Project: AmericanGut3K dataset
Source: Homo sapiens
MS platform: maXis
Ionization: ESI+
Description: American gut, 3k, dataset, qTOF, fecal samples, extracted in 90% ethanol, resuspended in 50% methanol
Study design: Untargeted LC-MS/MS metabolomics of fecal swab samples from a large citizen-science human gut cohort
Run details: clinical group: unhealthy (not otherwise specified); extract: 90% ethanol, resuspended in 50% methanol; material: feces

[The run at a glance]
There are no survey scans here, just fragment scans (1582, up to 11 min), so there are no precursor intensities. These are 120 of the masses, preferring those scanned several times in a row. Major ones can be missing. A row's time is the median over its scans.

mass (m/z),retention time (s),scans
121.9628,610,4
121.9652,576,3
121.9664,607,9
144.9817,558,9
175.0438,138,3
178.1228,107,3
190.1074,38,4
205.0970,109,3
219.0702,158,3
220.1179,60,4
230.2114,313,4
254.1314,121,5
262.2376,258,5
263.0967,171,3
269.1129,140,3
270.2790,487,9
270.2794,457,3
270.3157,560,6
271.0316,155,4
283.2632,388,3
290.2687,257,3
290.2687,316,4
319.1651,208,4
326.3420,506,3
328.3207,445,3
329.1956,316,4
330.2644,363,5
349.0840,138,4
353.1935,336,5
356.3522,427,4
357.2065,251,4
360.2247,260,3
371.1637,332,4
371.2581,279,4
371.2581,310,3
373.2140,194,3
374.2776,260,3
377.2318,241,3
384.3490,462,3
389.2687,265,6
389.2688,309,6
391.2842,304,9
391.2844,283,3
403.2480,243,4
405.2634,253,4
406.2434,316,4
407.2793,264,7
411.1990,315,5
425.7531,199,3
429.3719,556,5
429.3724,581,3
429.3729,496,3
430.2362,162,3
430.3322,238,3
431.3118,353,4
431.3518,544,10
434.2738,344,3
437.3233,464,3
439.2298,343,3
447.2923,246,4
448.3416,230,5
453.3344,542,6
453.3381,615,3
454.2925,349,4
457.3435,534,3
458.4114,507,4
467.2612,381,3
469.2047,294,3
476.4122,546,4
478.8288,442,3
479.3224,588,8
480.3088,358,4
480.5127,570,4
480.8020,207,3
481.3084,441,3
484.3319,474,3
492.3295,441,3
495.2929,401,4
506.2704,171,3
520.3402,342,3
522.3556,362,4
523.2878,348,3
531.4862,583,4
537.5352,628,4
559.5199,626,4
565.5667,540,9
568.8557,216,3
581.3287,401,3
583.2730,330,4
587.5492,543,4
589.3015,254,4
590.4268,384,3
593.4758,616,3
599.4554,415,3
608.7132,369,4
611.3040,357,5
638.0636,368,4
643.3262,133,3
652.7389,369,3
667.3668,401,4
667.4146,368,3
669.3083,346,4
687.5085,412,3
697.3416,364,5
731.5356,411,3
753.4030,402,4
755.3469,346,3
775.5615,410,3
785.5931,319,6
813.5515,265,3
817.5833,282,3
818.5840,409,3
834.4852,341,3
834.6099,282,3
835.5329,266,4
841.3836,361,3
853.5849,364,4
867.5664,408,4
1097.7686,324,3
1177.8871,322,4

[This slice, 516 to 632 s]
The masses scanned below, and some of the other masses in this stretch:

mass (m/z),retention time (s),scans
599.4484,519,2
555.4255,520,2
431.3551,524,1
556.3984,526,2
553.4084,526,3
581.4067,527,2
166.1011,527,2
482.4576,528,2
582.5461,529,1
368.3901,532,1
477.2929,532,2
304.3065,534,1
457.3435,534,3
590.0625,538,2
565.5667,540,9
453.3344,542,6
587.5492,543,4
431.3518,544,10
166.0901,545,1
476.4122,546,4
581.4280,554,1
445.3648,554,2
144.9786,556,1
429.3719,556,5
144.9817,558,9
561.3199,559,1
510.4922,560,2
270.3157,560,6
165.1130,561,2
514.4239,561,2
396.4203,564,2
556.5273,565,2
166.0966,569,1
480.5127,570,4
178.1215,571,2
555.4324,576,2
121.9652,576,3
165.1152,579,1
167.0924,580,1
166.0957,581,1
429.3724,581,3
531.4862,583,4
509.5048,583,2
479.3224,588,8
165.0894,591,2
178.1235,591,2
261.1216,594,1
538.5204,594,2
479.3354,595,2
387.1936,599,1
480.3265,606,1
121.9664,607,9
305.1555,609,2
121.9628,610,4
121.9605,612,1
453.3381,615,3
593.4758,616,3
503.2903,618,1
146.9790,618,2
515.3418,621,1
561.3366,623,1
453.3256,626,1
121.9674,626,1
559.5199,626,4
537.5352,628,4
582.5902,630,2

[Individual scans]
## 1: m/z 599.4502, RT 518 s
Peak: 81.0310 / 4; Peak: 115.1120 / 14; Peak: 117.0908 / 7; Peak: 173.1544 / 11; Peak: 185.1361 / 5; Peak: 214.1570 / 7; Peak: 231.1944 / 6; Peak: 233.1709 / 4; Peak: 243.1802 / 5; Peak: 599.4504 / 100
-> Ion formula probably C32H64NaO8+. A better scan would help confirm this.

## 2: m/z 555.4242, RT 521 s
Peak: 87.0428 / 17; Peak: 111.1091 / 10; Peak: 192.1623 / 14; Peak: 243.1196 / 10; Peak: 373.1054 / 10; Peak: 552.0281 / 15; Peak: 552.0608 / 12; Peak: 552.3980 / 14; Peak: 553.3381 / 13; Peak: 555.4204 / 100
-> Composition C30H60NaO7+; not identified further. A better scan would help confirm this.

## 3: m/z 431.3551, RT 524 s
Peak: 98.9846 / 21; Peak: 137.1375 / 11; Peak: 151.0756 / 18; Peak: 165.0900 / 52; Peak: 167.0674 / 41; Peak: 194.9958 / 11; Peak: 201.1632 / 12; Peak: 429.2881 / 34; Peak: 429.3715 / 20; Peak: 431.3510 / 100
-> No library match. No confident formula. Small ions: 151.0756 C9H11O2+.

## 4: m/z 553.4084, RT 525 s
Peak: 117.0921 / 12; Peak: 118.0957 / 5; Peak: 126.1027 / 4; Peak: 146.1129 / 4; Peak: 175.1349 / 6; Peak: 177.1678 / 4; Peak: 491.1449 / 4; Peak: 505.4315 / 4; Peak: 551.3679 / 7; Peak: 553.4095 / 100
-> Ion formula probably C30H58NaO7+. Another ion of the same compound would help confirm this.

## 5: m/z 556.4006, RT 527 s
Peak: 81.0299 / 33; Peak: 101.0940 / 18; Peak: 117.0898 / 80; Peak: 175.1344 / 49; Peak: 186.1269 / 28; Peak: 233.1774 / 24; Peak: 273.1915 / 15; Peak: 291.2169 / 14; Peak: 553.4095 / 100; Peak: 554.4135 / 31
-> Ion formula probably C34H54NO5+. A better scan would help confirm this. (p = 0.77).
Fragment ions:
  117.0898 C6H13O2+
  175.1344 C12H17N+•
  186.1269 C13H16N+
  233.1774 C15H23NO+•
  291.2169 C15H31O5+

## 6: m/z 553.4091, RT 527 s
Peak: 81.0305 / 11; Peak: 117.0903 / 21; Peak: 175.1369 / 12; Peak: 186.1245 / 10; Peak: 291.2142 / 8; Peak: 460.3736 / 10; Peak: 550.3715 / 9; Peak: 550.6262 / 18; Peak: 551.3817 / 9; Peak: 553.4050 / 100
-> Composition C30H58NaO7+; not identified further. Another ion of the same compound would help confirm this.

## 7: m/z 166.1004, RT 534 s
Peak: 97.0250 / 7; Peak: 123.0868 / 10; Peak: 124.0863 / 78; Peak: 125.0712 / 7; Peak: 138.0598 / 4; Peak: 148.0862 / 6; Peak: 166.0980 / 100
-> Ion C8H12N3O+, likely [M+H]+ of C8H11N3O; structure open. (p = 0.85).
Possible structures for C8H11N3O [M+H]+ (probability):
  0.05 CC(=O)Nc1ccc(C)c(N)n1 (in silico)
  0.05 CC(=O)Nc1nc(N)ccc1C (in silico)
  0.90 something else
Fragment ions:
  124.0863 C6H10N3+ loss of C2H2O
  125.0712 C6H9N2O+ loss of C2H3N
  148.0862 C8H10N3+ loss of H2O
  166.0980 precursor

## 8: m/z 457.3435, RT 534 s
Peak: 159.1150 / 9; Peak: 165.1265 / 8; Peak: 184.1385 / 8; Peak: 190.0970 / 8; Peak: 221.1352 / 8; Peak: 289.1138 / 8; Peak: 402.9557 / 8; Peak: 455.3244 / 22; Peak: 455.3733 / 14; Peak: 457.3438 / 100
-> Ion formula probably C28H45N2O3+. A better scan would help confirm this.

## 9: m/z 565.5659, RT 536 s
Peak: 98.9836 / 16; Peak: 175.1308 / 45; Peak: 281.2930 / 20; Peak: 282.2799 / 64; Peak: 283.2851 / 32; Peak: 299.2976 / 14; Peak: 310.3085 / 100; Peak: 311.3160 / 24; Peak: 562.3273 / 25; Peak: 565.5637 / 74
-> Ion formula probably C36H73N2O2+. (p = 0.53).
Possible structures for C36H72N2O2 [M+H]+ (probability):
  0.21 N-[2-(hexadecanoylamino)ethyl]octadecanamide, CCCCCCCCCCCCCCCCCC(=O)NCCNC(=O)CCCCCCCCCCCCCCC
  0.05 N-[4-(hexadecanoylamino)butyl]hexadecanamide, CCCCCCCCCCCCCCCC(=O)NCCCCNC(=O)CCCCCCCCCCCCCCC
  0.74 something else
Fragment ions:
  282.2799 C18H36NO+
  310.3085 C20H40NO+
  565.5637 precursor

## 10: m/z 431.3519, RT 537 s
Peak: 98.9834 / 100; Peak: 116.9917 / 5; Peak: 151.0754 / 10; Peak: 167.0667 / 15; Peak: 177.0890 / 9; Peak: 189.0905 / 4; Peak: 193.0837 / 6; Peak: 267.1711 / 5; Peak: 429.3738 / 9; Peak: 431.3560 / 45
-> Ion formula probably C28H47O3+. A better scan would help confirm this. Much of the strong signal is not assigned to this ion.

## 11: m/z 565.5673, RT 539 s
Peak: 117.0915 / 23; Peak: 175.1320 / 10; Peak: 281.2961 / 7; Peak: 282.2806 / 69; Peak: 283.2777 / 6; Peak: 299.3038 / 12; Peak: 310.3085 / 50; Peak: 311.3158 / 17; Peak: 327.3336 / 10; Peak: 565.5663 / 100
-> Ion formula probably C36H73N2O2+. A better scan would help confirm this.

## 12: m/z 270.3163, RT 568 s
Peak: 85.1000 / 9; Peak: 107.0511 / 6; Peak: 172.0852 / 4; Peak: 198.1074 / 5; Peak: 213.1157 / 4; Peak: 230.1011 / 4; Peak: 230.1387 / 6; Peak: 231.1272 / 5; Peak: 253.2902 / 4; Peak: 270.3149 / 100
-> Composition C18H40N+; not identified further. A better scan would help confirm this.

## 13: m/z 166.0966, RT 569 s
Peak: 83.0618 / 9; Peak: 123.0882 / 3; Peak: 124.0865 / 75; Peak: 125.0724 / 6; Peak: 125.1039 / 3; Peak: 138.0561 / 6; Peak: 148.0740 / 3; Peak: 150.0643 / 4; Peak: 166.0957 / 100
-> Ion C8H12N3O+, likely [M+H]+ of C8H11N3O; structure open. A better scan would help confirm this. (p = 0.73).
Fragment ions:
  124.0865 C6H10N3+ loss of C2H2O
  166.0957 precursor

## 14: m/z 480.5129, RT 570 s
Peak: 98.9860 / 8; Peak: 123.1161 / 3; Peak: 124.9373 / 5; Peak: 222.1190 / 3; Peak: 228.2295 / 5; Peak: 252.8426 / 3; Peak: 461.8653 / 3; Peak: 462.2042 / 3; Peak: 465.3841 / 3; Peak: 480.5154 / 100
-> Ion formula probably C32H66NO+. A better scan would help confirm this.

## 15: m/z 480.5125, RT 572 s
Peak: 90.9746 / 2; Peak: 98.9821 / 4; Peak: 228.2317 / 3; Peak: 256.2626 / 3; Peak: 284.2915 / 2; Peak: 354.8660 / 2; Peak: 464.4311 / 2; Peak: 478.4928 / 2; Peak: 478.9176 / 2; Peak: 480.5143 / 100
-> Ion formula probably C32H66NO+. A better scan would help confirm this.

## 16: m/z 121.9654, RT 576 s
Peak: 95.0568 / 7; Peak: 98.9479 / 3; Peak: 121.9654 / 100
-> Likely inorganic or metal-containing ion. A better scan would help confirm this. (p = 0.78)

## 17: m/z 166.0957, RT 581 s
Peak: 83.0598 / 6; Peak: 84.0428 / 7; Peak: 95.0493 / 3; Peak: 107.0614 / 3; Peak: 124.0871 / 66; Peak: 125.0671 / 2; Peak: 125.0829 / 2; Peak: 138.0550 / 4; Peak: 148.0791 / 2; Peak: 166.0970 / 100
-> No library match. No confident formula. Small ions: 83.0598 C4H7N2+.

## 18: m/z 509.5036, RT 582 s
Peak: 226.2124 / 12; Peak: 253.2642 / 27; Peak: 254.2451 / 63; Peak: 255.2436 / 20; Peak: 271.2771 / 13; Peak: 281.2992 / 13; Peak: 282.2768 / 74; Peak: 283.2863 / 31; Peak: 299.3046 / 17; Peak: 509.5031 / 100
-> Composition C32H65N2O2+; not identified further. A better scan would help confirm this.

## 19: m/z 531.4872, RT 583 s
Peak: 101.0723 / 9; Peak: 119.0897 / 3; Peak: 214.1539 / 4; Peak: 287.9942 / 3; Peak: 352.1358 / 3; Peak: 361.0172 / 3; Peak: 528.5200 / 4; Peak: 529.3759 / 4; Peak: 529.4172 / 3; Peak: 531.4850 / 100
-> Ion formula probably C32H64N2NaO2+. Another ion of the same compound would help confirm this.

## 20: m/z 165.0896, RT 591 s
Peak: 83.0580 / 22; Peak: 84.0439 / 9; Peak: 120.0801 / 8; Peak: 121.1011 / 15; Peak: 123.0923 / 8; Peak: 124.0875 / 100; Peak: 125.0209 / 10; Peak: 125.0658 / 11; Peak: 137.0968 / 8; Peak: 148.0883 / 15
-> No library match. No confident formula. Small ions: 121.1011 C9H13+, 120.0801 C8H10N+.

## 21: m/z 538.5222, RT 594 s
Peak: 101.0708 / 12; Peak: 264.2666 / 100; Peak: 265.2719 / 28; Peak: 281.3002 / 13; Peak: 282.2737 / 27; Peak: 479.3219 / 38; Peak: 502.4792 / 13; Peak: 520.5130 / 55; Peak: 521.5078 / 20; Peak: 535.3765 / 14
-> Composition C34H68NO3+; not identified further. A better scan would help confirm this.

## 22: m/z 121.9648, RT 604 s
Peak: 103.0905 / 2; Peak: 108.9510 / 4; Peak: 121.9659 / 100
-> Likely inorganic or metal-containing ion. A better scan would help confirm this. (p = 0.63)

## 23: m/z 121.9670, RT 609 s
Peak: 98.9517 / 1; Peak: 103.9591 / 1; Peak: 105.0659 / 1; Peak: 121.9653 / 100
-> Likely inorganic or metal-containing ion. A better scan would help confirm this. (p = 0.78)

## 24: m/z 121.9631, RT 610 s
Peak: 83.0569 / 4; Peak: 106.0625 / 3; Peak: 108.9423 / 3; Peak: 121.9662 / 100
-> Likely inorganic or metal-containing ion. A better scan would help confirm this. (p = 0.69)

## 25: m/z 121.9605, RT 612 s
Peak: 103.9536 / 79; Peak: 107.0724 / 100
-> Likely inorganic or metal-containing ion. A better scan would help confirm this. (p = 0.72)

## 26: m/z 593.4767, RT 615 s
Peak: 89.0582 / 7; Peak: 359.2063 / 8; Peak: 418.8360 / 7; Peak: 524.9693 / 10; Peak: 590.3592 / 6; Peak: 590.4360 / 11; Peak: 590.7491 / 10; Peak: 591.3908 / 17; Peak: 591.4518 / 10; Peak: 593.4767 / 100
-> Ion formula probably C36H65O6+. A better scan would help confirm this.

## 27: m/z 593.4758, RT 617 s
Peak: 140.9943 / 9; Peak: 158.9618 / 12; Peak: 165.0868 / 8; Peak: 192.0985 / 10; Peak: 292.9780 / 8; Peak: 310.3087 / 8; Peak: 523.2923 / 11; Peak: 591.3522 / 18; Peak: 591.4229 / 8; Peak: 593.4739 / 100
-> Ion formula probably C36H65O6+. A better scan would help confirm this.

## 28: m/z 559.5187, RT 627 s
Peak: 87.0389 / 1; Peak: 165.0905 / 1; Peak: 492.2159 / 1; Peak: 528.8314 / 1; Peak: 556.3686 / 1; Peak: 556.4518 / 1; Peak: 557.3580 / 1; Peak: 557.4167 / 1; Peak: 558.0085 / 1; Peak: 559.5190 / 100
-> Ion formula probably C34H68N2NaO2+. Another ion of the same compound would help confirm this.

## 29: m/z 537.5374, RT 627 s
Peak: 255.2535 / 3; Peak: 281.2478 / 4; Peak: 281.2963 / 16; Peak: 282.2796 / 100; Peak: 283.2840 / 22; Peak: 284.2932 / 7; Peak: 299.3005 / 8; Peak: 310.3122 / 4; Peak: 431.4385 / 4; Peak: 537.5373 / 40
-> Tentatively N-[2-(hexadecanoylamino)ethyl]hexadecanamide, CCCCCCCCCCCCCCCC(=O)NCCNC(=O)CCCCCCCCCCCCCCC or a related isomer (C34H68N2O2, [M+H]+). (p = 0.69).
Fragment ions:
  281.2478 C18H33O2+
  282.2796 C18H36NO+
  284.2932 C18H38NO+
  537.5373 precursor

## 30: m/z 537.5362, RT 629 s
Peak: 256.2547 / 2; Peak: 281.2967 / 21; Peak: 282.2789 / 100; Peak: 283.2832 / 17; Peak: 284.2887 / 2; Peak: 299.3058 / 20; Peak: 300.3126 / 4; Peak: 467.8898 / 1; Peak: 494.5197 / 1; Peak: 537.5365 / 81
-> Ion C34H69N2O2+, likely [M+H]+ of C34H68N2O2; structure open. A better scan would help confirm this. (p = 0.93).
Possible structures for C34H68N2O2 [M+H]+ (probability):
  0.45 N-[2-(hexadecanoylamino)ethyl]hexadecanamide, CCCCCCCCCCCCCCCC(=O)NCCNC(=O)CCCCCCCCCCCCCCC
  0.55 something else
Fragment ions:
  282.2789 C18H36NO+
  299.3058 C18H39N2O+
  537.5365 precursor

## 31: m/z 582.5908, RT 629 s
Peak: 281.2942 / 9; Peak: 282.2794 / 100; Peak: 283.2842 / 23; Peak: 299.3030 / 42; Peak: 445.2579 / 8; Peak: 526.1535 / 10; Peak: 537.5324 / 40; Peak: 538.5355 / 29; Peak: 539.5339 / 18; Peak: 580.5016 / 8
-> Tentatively N-[2-(hexadecanoylamino)ethyl]octadecanamide, CCCCCCCCCCCCCCCCCC(=O)NCCNC(=O)CCCCCCCCCCCCCCC or a related isomer (C36H72N2O2, [M+NH4]+). A better scan would help confirm this. (p = 0.63).
Fragment ions:
  281.2942 C18H37N2+
  282.2794 C18H36NO+
  537.5324 C34H69N2O2+ loss of C2H7N

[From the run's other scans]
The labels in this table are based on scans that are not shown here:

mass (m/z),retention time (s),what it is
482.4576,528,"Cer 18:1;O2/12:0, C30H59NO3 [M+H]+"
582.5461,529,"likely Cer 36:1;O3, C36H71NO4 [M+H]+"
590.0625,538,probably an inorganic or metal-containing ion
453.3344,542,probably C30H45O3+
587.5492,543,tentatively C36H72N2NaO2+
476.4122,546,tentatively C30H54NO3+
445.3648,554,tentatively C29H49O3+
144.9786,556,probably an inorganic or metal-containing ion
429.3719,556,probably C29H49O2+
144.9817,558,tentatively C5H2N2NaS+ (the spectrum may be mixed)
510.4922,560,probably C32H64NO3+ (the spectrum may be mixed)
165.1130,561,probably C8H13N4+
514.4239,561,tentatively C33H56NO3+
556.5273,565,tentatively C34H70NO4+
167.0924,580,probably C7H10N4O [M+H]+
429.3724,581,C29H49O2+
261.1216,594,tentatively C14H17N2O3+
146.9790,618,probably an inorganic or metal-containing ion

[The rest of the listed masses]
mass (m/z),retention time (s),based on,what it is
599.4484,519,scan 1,tentatively C32H64NaO8+
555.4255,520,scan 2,probably C30H60NaO7+
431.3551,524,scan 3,unknown
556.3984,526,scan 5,tentatively C34H54NO5+
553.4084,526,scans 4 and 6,tentatively C30H58NaO7+
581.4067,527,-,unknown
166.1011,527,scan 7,probably C8H11N3O [M+H]+
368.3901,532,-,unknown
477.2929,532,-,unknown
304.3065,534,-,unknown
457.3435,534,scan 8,tentatively C28H45N2O3+
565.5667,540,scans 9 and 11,tentatively C36H73N2O2+
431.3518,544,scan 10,tentatively C28H47O3+ (the spectrum may be mixed)
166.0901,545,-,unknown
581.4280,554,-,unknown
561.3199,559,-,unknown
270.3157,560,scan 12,probably C18H40N+
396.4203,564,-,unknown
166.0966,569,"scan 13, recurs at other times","probably C8H11N3O [M+H]+ (perhaps background, or a peak's tail)"
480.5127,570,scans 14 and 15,tentatively C32H66NO+
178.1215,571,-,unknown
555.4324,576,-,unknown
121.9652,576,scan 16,probably an inorganic or metal-containing ion
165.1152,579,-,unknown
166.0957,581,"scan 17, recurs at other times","unknown (perhaps background, or a peak's tail)"
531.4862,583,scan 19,tentatively C32H64N2NaO2+
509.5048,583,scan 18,probably C32H65N2O2+
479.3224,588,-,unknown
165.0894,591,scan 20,unknown
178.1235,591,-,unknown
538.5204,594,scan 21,probably C34H68NO3+
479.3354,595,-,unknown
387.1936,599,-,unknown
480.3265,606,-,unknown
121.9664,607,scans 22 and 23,probably an inorganic or metal-containing ion
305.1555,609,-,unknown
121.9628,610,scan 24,probably an inorganic or metal-containing ion
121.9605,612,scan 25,probably an inorganic or metal-containing ion
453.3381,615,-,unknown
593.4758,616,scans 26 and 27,tentatively C36H65O6+
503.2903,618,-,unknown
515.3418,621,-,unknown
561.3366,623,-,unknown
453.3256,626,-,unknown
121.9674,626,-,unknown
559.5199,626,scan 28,tentatively C34H68N2NaO2+
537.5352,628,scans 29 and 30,"tentatively N-[2-(hexadecanoylamino)ethyl]hexadecanamide or an isomer, C34H68N2O2 [M+H]+, usually a lab contaminant"
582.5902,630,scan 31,"tentatively N-[2-(hexadecanoylamino)ethyl]octadecanamide or an isomer, C36H72N2O2 [M+NH4]+, usually a lab contaminant"